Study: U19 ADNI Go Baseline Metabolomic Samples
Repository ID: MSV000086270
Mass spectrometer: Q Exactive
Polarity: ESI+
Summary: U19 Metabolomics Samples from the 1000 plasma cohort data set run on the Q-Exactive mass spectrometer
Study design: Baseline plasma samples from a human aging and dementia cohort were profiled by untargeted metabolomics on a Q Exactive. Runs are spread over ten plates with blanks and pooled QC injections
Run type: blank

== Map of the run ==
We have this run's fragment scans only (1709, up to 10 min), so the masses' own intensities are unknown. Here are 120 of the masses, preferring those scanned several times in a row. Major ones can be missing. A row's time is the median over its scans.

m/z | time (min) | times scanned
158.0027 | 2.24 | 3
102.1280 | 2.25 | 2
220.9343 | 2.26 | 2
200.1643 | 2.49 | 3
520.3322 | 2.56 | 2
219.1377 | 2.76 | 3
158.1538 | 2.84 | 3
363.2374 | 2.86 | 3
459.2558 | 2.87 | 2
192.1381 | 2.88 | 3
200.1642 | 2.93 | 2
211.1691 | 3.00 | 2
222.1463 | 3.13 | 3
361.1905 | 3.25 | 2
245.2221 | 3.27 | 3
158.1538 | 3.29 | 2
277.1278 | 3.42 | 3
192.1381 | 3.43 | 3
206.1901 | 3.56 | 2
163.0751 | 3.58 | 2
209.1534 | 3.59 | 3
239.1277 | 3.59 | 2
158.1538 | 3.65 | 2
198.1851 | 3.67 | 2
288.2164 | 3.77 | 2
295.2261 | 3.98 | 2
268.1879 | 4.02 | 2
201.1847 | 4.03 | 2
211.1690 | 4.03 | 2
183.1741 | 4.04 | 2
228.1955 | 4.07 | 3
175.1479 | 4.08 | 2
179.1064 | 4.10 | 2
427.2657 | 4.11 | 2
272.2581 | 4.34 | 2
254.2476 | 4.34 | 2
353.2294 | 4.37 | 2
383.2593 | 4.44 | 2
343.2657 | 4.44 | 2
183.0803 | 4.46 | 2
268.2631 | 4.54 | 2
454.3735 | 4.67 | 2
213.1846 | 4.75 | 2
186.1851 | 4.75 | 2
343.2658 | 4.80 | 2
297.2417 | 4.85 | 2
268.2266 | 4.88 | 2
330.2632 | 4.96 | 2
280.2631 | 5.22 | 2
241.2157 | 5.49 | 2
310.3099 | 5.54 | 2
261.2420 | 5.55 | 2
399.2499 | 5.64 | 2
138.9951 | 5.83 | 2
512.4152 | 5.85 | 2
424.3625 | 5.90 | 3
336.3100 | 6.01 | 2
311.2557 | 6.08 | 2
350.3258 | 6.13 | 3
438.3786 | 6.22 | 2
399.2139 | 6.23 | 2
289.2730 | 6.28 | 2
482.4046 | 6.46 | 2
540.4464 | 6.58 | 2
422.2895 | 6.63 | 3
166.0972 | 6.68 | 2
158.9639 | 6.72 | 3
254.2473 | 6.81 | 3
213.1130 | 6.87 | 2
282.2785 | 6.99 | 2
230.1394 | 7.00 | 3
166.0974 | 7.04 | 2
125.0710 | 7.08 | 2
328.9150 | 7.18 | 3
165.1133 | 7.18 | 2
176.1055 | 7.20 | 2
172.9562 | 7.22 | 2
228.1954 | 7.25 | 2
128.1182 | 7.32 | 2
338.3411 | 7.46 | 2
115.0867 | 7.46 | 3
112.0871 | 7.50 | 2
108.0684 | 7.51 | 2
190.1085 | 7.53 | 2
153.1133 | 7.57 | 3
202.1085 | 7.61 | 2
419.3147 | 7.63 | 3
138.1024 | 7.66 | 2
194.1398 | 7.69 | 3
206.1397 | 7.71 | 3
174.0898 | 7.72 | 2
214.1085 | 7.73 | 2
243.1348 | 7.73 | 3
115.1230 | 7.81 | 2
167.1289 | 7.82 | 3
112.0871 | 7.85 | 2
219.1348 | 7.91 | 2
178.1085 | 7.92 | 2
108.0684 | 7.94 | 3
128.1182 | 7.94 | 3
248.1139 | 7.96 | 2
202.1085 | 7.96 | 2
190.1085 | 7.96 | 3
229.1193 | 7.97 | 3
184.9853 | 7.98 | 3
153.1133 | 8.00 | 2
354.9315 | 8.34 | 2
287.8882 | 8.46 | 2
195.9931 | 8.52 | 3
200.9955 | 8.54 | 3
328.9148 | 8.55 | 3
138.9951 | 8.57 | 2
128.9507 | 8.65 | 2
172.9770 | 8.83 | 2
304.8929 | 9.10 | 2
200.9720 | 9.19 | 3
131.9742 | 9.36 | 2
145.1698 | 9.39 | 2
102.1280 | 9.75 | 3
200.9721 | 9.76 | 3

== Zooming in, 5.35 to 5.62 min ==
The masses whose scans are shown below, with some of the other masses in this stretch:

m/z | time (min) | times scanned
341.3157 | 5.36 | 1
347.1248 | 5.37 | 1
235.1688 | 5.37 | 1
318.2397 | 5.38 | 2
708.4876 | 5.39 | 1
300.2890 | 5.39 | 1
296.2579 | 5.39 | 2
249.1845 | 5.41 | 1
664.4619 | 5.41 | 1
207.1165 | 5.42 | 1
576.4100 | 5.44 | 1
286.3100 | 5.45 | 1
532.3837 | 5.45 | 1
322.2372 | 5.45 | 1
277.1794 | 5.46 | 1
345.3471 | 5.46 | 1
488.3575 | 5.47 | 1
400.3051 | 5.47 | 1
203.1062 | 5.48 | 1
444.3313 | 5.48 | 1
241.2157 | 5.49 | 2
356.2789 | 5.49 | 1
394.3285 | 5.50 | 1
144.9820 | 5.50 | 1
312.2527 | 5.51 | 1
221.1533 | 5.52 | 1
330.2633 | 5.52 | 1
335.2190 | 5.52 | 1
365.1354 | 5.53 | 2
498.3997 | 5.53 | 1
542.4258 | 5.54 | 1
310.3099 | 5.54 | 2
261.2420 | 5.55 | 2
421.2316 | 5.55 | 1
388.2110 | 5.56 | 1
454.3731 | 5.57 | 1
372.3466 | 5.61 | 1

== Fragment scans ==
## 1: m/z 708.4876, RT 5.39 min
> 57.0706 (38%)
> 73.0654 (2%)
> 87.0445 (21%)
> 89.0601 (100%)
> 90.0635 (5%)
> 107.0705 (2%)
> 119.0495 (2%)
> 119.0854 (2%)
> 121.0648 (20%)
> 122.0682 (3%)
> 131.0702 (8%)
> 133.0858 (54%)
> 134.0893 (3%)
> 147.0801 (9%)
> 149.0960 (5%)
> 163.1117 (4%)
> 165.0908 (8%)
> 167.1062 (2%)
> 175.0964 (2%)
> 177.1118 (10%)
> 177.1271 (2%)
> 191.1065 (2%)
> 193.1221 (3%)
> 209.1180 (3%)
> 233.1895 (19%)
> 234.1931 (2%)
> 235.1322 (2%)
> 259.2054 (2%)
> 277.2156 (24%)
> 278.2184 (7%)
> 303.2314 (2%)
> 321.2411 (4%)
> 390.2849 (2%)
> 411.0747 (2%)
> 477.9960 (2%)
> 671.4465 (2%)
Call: Likely Octoxynol-11, CC(C)(C)CC(C)(C)c1ccc(OCCOCCOCCOCCOCCOCCOCCOCCOCCOCCOCCO)cc1 (C36H66O12, [M+NH4]+). Class: Benzene and substituted derivatives.
Structure candidates for C36H66O12 [M+NH4]+, most likely first:
- Octoxynol-11, CC(C)(C)CC(C)(C)c1ccc(OCCOCCOCCOCCOCCOCCOCCOCCOCCOCCOCCO)cc1, p=75%
- CCCCCCCCc1ccc(OCCOCCOCCOCCOCCOCCOCCOCCOCCOCCOCCO)cc1, p=3%
- other, p=22%
Peak assignments:
- m/z 233.1895 C16H25O+ (*CCOc1ccc(C(C)(C)CC(C)(C)C)cc1)
- m/z 177.1118 C8H17O4+ (*CCOCCOCCOCCO)
- m/z 165.0908 C10H13O2+
- m/z 149.0960 C10H13O+
- m/z 147.0801 C10H11O+
- m/z 133.0858 C6H13O3+ (*CCOCCOCCO)
- m/z 131.0702 C6H11O3+
- m/z 121.0648 C8H9O+
- m/z 89.0601 C4H9O2+ (*CCOCCO)
- m/z 87.0445 C4H7O2+
- m/z 57.0706 C4H9+ (*C(C)(C)C)

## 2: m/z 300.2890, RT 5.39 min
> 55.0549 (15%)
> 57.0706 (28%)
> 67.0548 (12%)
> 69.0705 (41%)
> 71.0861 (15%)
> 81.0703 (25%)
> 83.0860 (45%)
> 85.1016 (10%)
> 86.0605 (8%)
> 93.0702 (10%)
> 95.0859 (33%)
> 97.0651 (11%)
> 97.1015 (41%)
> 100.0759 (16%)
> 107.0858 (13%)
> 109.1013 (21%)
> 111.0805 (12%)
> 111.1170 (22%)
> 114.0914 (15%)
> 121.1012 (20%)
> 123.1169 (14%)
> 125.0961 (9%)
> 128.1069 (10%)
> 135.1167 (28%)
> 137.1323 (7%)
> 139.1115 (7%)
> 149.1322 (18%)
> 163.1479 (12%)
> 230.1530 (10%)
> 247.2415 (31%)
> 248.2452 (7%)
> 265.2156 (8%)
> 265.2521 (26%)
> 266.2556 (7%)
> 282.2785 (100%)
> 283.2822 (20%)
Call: The ion is C18H38NO2+. Class: Fatty Acyls.
Peak assignments:
- m/z 265.2521 C18H33O+ (H2O + NH3 lost)
- m/z 247.2415 C18H31+ (2 H2O + NH3 lost)
- m/z 163.1479 C12H19+
- m/z 149.1322 C11H17+
- m/z 139.1115 C9H15O+
- m/z 137.1323 C10H17+
- m/z 135.1167 C10H15+
- m/z 128.1069 C7H14NO+
- m/z 125.0961 C8H13O+
- m/z 123.1169 C9H15+
- m/z 121.1012 C9H13+
- m/z 114.0914 C6H12NO+
- m/z 111.1170 C8H15+
- m/z 111.0805 C7H11O+
- m/z 109.1013 C8H13+
- m/z 107.0858 C8H11+
- m/z 100.0759 C5H10NO+
- m/z 97.1015 C7H13+
- m/z 97.0651 C6H9O+
- m/z 95.0859 C7H11+
- m/z 93.0702 C7H9+
- m/z 86.0605 C4H8NO+
- m/z 85.1016 C6H13+
- m/z 83.0860 C6H11+
- m/z 81.0703 C6H9+
- m/z 71.0861 C5H11+
- m/z 69.0705 C5H9+
- m/z 67.0548 C5H7+
- m/z 57.0706 C4H9+
- m/z 55.0549 C4H7+

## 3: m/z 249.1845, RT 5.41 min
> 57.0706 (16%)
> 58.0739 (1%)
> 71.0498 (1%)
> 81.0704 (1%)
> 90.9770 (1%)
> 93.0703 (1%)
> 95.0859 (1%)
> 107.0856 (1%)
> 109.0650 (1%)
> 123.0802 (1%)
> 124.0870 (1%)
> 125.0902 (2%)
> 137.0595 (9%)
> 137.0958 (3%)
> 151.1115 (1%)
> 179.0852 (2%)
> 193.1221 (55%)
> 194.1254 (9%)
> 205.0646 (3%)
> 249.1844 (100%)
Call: Likely 3',5'-Bis(tert-butyl)-4'-hydroxyacetophenone, CC(=O)c1cc(C(C)(C)C)c(O)c(C(C)(C)C)c1 (C16H24O2, [M+H]+).
Structure candidates for C16H24O2 [M+H]+, most likely first:
- 3',5'-Bis(tert-butyl)-4'-hydroxyacetophenone, CC(=O)c1cc(C(C)(C)C)c(O)c(C(C)(C)C)c1, p=74%
- 1-(3,5-ditert-butyl-2-hydroxyphenyl)ethanone, CC(=O)c1cc(C(C)(C)C)cc(C(C)(C)C)c1O, p=3%
- 7-tert-butyl-2,2,8-trimethyl-3,4-dihydrochromen-6-ol, Cc1c2c(cc(O)c1C(C)(C)C)CCC(C)(C)O2, p=3%
- other, p=20%
Peak assignments:
- m/z 249.1844 C16H25O2+ precursor
- m/z 193.1221 C12H17O2+ (*c1cc(C(C)=O)cc(C(C)(C)C)c1O)
- m/z 137.0958 C9H13O+
- m/z 137.0595 C8H9O2+
- m/z 57.0706 C4H9+ (*C(C)(C)C)

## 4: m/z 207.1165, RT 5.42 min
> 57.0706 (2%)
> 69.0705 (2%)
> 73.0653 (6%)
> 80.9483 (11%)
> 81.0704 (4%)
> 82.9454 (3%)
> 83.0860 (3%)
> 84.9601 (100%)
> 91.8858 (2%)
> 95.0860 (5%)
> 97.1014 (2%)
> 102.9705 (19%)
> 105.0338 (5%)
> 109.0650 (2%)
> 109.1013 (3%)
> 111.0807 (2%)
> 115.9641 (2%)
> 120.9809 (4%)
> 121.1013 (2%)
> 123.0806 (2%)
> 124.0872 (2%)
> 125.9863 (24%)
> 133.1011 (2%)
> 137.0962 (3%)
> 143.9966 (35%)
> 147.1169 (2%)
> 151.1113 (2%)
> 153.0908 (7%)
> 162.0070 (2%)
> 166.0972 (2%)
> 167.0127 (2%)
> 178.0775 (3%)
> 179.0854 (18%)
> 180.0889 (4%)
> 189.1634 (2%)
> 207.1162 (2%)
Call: The ion is C16H15+. This scan alone may not settle the call. Some main peaks are unassigned, so the spectrum may be mixed.

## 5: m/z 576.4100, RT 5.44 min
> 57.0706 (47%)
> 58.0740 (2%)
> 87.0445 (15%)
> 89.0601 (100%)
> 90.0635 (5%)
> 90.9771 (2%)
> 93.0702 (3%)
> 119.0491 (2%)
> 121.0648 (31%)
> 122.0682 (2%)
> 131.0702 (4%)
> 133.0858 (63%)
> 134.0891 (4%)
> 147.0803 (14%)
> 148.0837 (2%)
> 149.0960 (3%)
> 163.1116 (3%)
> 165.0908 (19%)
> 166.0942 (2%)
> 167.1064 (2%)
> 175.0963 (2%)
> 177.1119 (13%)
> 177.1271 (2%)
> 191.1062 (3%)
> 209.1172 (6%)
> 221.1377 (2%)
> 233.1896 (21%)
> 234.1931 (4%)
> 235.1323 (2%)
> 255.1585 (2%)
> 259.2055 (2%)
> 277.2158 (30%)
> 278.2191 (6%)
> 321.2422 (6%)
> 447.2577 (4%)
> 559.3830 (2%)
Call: [M+NH4]+ of C30H54O9; best candidate, uncertain: Anapoe-X-114, CC(C)(C)CC(C)(C)c1ccc(OCCOCCOCCOCCOCCOCCOCCOCCO)cc1.
Structure candidates for C30H54O9 [M+NH4]+, most likely first:
- Anapoe-X-114, CC(C)(C)CC(C)(C)c1ccc(OCCOCCOCCOCCOCCOCCOCCOCCO)cc1, p=53%
- CCCCCCCCc1ccc(OCCOCCOCCOCCOCCOCCOCCOCCO)cc1, p=11%
- other, p=36%
Peak assignments:
- m/z 277.2158 C18H29O2+
- m/z 233.1896 C16H25O+
- m/z 209.1172 C12H17O3+
- m/z 177.1119 C8H17O4+
- m/z 165.0908 C10H13O2+
- m/z 147.0803 C10H11O+
- m/z 133.0858 C6H13O3+
- m/z 131.0702 C6H11O3+
- m/z 121.0648 C8H9O+
- m/z 89.0601 C4H9O2+
- m/z 87.0445 C4H7O2+
- m/z 57.0706 C4H9+

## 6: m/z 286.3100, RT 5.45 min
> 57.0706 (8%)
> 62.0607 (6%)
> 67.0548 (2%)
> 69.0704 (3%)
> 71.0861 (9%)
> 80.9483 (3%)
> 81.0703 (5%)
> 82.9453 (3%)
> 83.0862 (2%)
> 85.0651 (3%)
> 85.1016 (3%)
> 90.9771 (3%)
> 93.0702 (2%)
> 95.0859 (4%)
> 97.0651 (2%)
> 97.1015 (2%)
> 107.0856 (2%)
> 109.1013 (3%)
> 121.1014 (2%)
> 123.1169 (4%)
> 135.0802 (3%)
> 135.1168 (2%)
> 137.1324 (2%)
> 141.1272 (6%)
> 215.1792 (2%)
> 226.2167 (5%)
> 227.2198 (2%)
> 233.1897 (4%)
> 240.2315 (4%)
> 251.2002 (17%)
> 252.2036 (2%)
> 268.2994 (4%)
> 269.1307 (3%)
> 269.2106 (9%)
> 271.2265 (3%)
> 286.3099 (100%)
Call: Best ion formula, uncertain: C18H40NO+.

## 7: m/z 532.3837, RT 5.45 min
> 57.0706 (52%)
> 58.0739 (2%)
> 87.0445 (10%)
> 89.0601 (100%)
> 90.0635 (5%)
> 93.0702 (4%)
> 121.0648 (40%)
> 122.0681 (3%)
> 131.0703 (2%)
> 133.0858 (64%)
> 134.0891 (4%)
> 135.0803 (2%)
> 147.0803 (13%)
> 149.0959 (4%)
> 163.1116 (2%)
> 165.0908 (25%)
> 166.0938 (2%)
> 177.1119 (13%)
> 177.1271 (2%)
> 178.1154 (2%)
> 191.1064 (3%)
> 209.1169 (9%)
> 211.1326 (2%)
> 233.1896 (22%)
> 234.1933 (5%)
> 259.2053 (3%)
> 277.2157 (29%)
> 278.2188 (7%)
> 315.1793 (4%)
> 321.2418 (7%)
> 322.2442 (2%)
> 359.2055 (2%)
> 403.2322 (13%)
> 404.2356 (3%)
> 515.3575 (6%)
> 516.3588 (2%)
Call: Likely CC(C)(C)CC(C)(C)c1ccc(OCCOCCOCCOCCOCCOCCOCCO)cc1 (C28H50O8, [M+NH4]+). Class: Benzene and substituted derivatives.
Structure candidates for C28H50O8 [M+NH4]+, most likely first:
- CC(C)(C)CC(C)(C)c1ccc(OCCOCCOCCOCCOCCOCCOCCO)cc1, p=77%
- other, p=23%
Peak assignments:
- m/z 515.3575 C28H51O8+ (NH3 lost)
- m/z 403.2322 C20H35O8+ (*c1ccc(OCCOCCOCCOCCOCCOCCOCCO)cc1)
- m/z 277.2157 C18H29O2+ (*CCOCCOc1ccc(C(C)(C)CC(C)(C)C)cc1)
- m/z 233.1896 C16H25O+ (*CCOc1ccc(C(C)(C)CC(C)(C)C)cc1)
- m/z 209.1169 C12H17O3+
- m/z 165.0908 C10H13O2+
- m/z 149.0959 C10H13O+
- m/z 147.0803 C10H11O+
- m/z 121.0648 C8H9O+
- m/z 93.0702 C7H9+
- m/z 87.0445 C4H7O2+
- m/z 57.0706 C4H9+ (*C(C)(C)C)

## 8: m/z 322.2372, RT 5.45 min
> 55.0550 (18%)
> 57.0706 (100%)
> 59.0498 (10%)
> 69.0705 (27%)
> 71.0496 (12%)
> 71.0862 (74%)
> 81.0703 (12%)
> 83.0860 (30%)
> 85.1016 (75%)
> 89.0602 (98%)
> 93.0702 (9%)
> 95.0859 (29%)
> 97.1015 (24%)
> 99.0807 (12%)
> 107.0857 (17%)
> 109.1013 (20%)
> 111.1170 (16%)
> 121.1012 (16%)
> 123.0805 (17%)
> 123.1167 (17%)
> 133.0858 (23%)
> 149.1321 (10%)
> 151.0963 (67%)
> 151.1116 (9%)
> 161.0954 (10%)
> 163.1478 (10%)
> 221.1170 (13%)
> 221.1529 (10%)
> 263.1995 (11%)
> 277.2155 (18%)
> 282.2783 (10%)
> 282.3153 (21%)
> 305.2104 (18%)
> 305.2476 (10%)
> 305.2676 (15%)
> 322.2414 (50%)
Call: Likely formula C19H28O3 ([M+NH4]+, ion C19H32NO3+).
Peak assignments:
- m/z 322.2414 C19H32NO3+ precursor
- m/z 221.1170 C13H17O3+
- m/z 163.1478 C12H19+
- m/z 161.0954 C11H13O+
- m/z 151.1116 C10H15O+
- m/z 149.1321 C11H17+
- m/z 123.1167 C9H15+
- m/z 123.0805 C8H11O+
- m/z 121.1012 C9H13+
- m/z 111.1170 C8H15+
- m/z 109.1013 C8H13+
- m/z 107.0857 C8H11+
- m/z 99.0807 C6H11O+
- m/z 97.1015 C7H13+
- m/z 95.0859 C7H11+
- m/z 93.0702 C7H9+
- m/z 85.1016 C6H13+
- m/z 83.0860 C6H11+
- m/z 81.0703 C6H9+
- m/z 71.0862 C5H11+
- m/z 71.0496 C4H7O+
- m/z 69.0705 C5H9+
- m/z 59.0498 C3H7O+
- m/z 57.0706 C4H9+
- m/z 55.0550 C4H7+

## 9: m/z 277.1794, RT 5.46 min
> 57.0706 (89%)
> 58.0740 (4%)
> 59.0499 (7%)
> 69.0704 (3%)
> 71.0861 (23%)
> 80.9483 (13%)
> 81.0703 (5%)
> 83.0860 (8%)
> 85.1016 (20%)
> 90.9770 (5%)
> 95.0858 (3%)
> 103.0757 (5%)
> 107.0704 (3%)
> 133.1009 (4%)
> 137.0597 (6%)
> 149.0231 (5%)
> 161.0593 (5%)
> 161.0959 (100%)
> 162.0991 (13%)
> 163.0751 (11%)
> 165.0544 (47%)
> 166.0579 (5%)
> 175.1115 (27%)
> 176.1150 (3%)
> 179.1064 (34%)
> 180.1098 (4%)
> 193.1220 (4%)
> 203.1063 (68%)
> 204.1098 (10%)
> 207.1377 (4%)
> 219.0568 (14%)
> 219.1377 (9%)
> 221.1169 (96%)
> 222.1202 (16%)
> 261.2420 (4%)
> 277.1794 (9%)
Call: Likely formula C17H24O3 ([M+H]+, ion C17H25O3+).
Peak assignments:
- m/z 277.1794 C17H25O3+ precursor
- m/z 221.1169 C13H17O3+ (C4H8 lost)
- m/z 219.1377 C14H19O2+ (C3H6O lost)
- m/z 203.1063 C13H15O2+ (C4H10O lost)
- m/z 193.1220 C12H17O2+ (C5H8O lost)
- m/z 179.1064 C11H15O2+ (C6H10O lost)
- m/z 175.1115 C12H15O+
- m/z 165.0544 C9H9O3+
- m/z 163.0751 C10H11O2+
- m/z 161.0959 C11H13O+
- m/z 161.0593 C10H9O2+
- m/z 149.0231 C8H5O3+
- m/z 137.0597 C8H9O2+
- m/z 103.0757 C5H11O2+
- m/z 85.1016 C6H13+
- m/z 83.0860 C6H11+
- m/z 81.0703 C6H9+
- m/z 71.0861 C5H11+
- m/z 59.0499 C3H7O+
- m/z 57.0706 C4H9+

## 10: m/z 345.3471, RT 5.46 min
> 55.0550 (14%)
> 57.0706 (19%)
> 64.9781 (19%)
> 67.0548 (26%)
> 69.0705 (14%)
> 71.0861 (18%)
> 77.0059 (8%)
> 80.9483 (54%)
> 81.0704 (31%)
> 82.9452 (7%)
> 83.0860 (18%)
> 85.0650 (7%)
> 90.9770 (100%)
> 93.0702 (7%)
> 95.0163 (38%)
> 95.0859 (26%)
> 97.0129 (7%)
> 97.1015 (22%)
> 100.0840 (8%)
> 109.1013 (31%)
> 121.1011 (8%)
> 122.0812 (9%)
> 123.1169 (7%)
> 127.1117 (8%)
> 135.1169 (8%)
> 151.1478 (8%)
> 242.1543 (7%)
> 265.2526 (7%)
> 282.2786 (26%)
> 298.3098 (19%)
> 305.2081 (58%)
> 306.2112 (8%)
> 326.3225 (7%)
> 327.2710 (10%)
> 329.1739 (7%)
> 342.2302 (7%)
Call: Fragments with one fitting formula: 135.1169 C10H15+, 127.1117 C8H15O+, 123.1169 C9H15+, 122.0812 C4H12NO3+, 121.1011 C9H13+, 109.1013 C8H13+, 97.1015 C7H13+, 95.0859 C7H11+, 93.0702 C7H9+, 85.0650 C5H9O+, 83.0860 C6H11+, 81.0704 C6H9+, 71.0861 C5H11+, 69.0705 C5H9+, 67.0548 C5H7+.

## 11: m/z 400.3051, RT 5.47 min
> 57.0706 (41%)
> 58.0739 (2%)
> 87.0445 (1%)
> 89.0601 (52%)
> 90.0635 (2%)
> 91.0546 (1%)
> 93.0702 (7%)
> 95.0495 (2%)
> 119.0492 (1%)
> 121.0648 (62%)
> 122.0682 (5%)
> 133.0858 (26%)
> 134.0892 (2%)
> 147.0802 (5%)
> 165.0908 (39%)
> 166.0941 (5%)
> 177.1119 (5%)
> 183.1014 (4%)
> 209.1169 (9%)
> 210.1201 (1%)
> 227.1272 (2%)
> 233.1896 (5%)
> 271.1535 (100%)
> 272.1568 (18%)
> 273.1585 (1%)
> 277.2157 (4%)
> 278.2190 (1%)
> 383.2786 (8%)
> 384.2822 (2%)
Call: Likely Triton X-45(n=4), CC(C)(C)CC(C)(C)c1ccc(OCCOCCOCCOCCO)cc1 (C22H38O5, [M+NH4]+). Class: Benzene and substituted derivatives.
Structure candidates for C22H38O5 [M+NH4]+, most likely first:
- Triton X-45(n=4), CC(C)(C)CC(C)(C)c1ccc(OCCOCCOCCOCCO)cc1, p=79%
- other, p=21%
Peak assignments:
- m/z 383.2786 C22H39O5+ (NH3 lost)
- m/z 271.1535 C14H23O5+ (*c1ccc(OCCOCCOCCOCCO)cc1)
- m/z 209.1169 C12H17O3+
- m/z 165.0908 C10H13O2+
- m/z 147.0802 C10H11O+
- m/z 121.0648 C8H9O+
- m/z 93.0702 C7H9+
- m/z 57.0706 C4H9+ (*C(C)(C)C)

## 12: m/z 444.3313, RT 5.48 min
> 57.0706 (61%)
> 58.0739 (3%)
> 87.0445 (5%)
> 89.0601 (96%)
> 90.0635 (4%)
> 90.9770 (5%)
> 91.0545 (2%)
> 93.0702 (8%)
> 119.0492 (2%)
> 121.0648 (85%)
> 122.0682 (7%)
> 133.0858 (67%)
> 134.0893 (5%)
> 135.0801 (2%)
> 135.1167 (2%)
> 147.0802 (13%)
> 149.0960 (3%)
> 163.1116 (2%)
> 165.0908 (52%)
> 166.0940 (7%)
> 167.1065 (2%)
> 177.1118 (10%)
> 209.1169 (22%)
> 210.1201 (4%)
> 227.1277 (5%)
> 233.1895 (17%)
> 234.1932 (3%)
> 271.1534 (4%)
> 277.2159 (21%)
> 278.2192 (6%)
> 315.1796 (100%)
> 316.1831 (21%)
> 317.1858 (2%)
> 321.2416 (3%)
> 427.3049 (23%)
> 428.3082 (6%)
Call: The ion is C24H46NO6+. Class: Benzene and substituted derivatives.
Peak assignments:
- m/z 427.3049 C24H43O6+ (NH3 lost)
- m/z 233.1895 C16H25O+
- m/z 227.1277 C12H19O4+
- m/z 209.1169 C12H17O3+
- m/z 165.0908 C10H13O2+
- m/z 147.0802 C10H11O+
- m/z 121.0648 C8H9O+
- m/z 93.0702 C7H9+
- m/z 87.0445 C4H7O2+
- m/z 57.0706 C4H9+

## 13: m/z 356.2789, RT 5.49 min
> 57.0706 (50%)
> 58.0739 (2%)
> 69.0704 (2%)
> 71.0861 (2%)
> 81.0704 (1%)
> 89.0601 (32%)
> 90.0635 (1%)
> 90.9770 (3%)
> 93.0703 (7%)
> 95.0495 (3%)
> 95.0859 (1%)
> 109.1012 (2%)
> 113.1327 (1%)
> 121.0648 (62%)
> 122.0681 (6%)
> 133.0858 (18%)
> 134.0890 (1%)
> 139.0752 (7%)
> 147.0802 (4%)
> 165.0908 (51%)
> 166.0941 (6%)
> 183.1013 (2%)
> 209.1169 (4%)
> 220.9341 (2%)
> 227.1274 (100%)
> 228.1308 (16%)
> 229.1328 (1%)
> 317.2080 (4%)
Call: Likely CC(C)(C)CC(C)(C)c1ccc(OCCOCCOCCO)cc1 (C20H34O4, [M+NH4]+). Class: Benzene and substituted derivatives.
Structure candidates for C20H34O4 [M+NH4]+, most likely first:
- CC(C)(C)CC(C)(C)c1ccc(OCCOCCOCCO)cc1, p=72%
- other, p=28%
Peak assignments:
- m/z 227.1274 C12H19O4+ (*c1ccc(OCCOCCOCCO)cc1)
- m/z 165.0908 C10H13O2+
- m/z 139.0752 C8H11O2+
- m/z 121.0648 C8H9O+
- m/z 93.0703 C7H9+
- m/z 57.0706 C4H9+ (*C(C)(C)C)

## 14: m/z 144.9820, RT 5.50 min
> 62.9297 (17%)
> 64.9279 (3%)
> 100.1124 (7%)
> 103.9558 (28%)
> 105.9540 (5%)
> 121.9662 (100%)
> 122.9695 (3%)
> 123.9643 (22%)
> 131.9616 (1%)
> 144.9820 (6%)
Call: Likely inorganic or metal-containing ion.

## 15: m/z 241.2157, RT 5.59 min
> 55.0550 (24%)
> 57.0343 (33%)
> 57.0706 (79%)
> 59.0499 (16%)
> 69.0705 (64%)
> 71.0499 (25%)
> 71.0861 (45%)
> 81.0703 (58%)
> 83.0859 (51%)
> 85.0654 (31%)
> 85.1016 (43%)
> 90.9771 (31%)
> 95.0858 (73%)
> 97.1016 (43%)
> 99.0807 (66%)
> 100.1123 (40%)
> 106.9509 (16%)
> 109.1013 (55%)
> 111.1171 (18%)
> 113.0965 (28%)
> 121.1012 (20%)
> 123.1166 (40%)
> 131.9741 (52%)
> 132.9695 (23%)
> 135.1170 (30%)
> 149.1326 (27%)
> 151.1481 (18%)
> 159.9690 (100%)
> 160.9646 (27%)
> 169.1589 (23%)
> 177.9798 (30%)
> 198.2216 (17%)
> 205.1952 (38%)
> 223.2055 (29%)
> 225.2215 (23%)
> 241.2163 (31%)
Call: Mass differences fit H2O to 223.2055, 2 H2O to 205.1952. Fragments with one fitting formula: 169.1589 C11H21O+, 151.1481 C11H19+, 123.1166 C9H15+, 113.0965 C7H13O+, 111.1171 C8H15+, 109.1013 C8H13+, 99.0807 C6H11O+, 97.1016 C7H13+, 95.0858 C7H11+, 85.1016 C6H13+, 85.0654 C5H9O+, 83.0859 C6H11+, 81.0703 C6H9+, 71.0861 C5H11+, 69.0705 C5H9+.

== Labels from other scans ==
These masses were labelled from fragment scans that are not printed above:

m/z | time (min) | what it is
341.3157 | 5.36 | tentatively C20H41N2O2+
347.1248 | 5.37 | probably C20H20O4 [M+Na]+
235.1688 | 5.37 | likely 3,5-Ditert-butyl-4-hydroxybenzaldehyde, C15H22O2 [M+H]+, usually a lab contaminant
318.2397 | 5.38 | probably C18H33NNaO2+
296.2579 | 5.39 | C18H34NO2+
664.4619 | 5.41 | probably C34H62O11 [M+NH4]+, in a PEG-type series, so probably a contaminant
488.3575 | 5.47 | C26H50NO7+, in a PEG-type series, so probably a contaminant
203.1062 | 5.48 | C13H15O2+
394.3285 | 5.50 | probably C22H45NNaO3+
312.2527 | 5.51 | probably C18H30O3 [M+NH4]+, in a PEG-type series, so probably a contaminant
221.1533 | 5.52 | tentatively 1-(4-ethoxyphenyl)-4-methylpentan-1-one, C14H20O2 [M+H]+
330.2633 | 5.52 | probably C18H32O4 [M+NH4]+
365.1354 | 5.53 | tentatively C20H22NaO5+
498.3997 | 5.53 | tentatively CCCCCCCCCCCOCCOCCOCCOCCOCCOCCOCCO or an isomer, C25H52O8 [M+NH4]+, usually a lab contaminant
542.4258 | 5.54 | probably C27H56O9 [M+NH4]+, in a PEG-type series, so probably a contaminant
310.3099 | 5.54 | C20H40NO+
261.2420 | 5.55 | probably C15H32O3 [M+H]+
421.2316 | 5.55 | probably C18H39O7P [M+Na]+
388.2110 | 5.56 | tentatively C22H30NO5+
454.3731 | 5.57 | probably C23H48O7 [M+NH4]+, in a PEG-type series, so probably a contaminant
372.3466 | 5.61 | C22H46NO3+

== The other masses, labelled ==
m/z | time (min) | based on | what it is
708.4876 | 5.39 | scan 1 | likely Octoxynol-11, C36H66O12 [M+NH4]+, usually a lab contaminant
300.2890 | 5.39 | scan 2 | C18H38NO2+
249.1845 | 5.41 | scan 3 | likely 3',5'-Bis(tert-butyl)-4'-hydroxyacetophenone, C16H24O2 [M+H]+, usually a lab contaminant
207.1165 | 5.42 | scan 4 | probably C16H15+ (the spectrum may be mixed)
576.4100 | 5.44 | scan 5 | tentatively Anapoe-X-114, C30H54O9 [M+NH4]+, usually a lab contaminant
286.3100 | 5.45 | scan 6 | tentatively C18H40NO+
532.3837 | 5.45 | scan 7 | likely CC(C)(C)CC(C)(C)c1ccc(OCCOCCOCCOCCOCCOCCOCCO)cc1, C28H50O8 [M+NH4]+, usually a lab contaminant
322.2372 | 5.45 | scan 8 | probably C19H28O3 [M+NH4]+
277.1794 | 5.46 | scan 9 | probably C17H24O3 [M+H]+
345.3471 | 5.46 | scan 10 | unknown
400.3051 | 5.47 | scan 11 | likely Triton X-45(n=4), C22H38O5 [M+NH4]+, usually a lab contaminant
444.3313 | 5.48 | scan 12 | C24H46NO6+, in a PEG-type series, so probably a contaminant
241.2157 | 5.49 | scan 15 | unknown
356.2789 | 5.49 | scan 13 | likely CC(C)(C)CC(C)(C)c1ccc(OCCOCCOCCO)cc1, C20H34O4 [M+NH4]+, usually a lab contaminant
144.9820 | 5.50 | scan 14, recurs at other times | probably an inorganic or metal-containing ion (perhaps background, or a peak's tail)
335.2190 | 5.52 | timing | probably [M+Na]+ of the molecule that gives 330.2633 (C18H32O4)

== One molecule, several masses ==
- At 5.52 min, 2 masses probably come from one molecule, C18H32O4: 330.2633 [M+NH4]+ and 335.2190 [M+Na]+.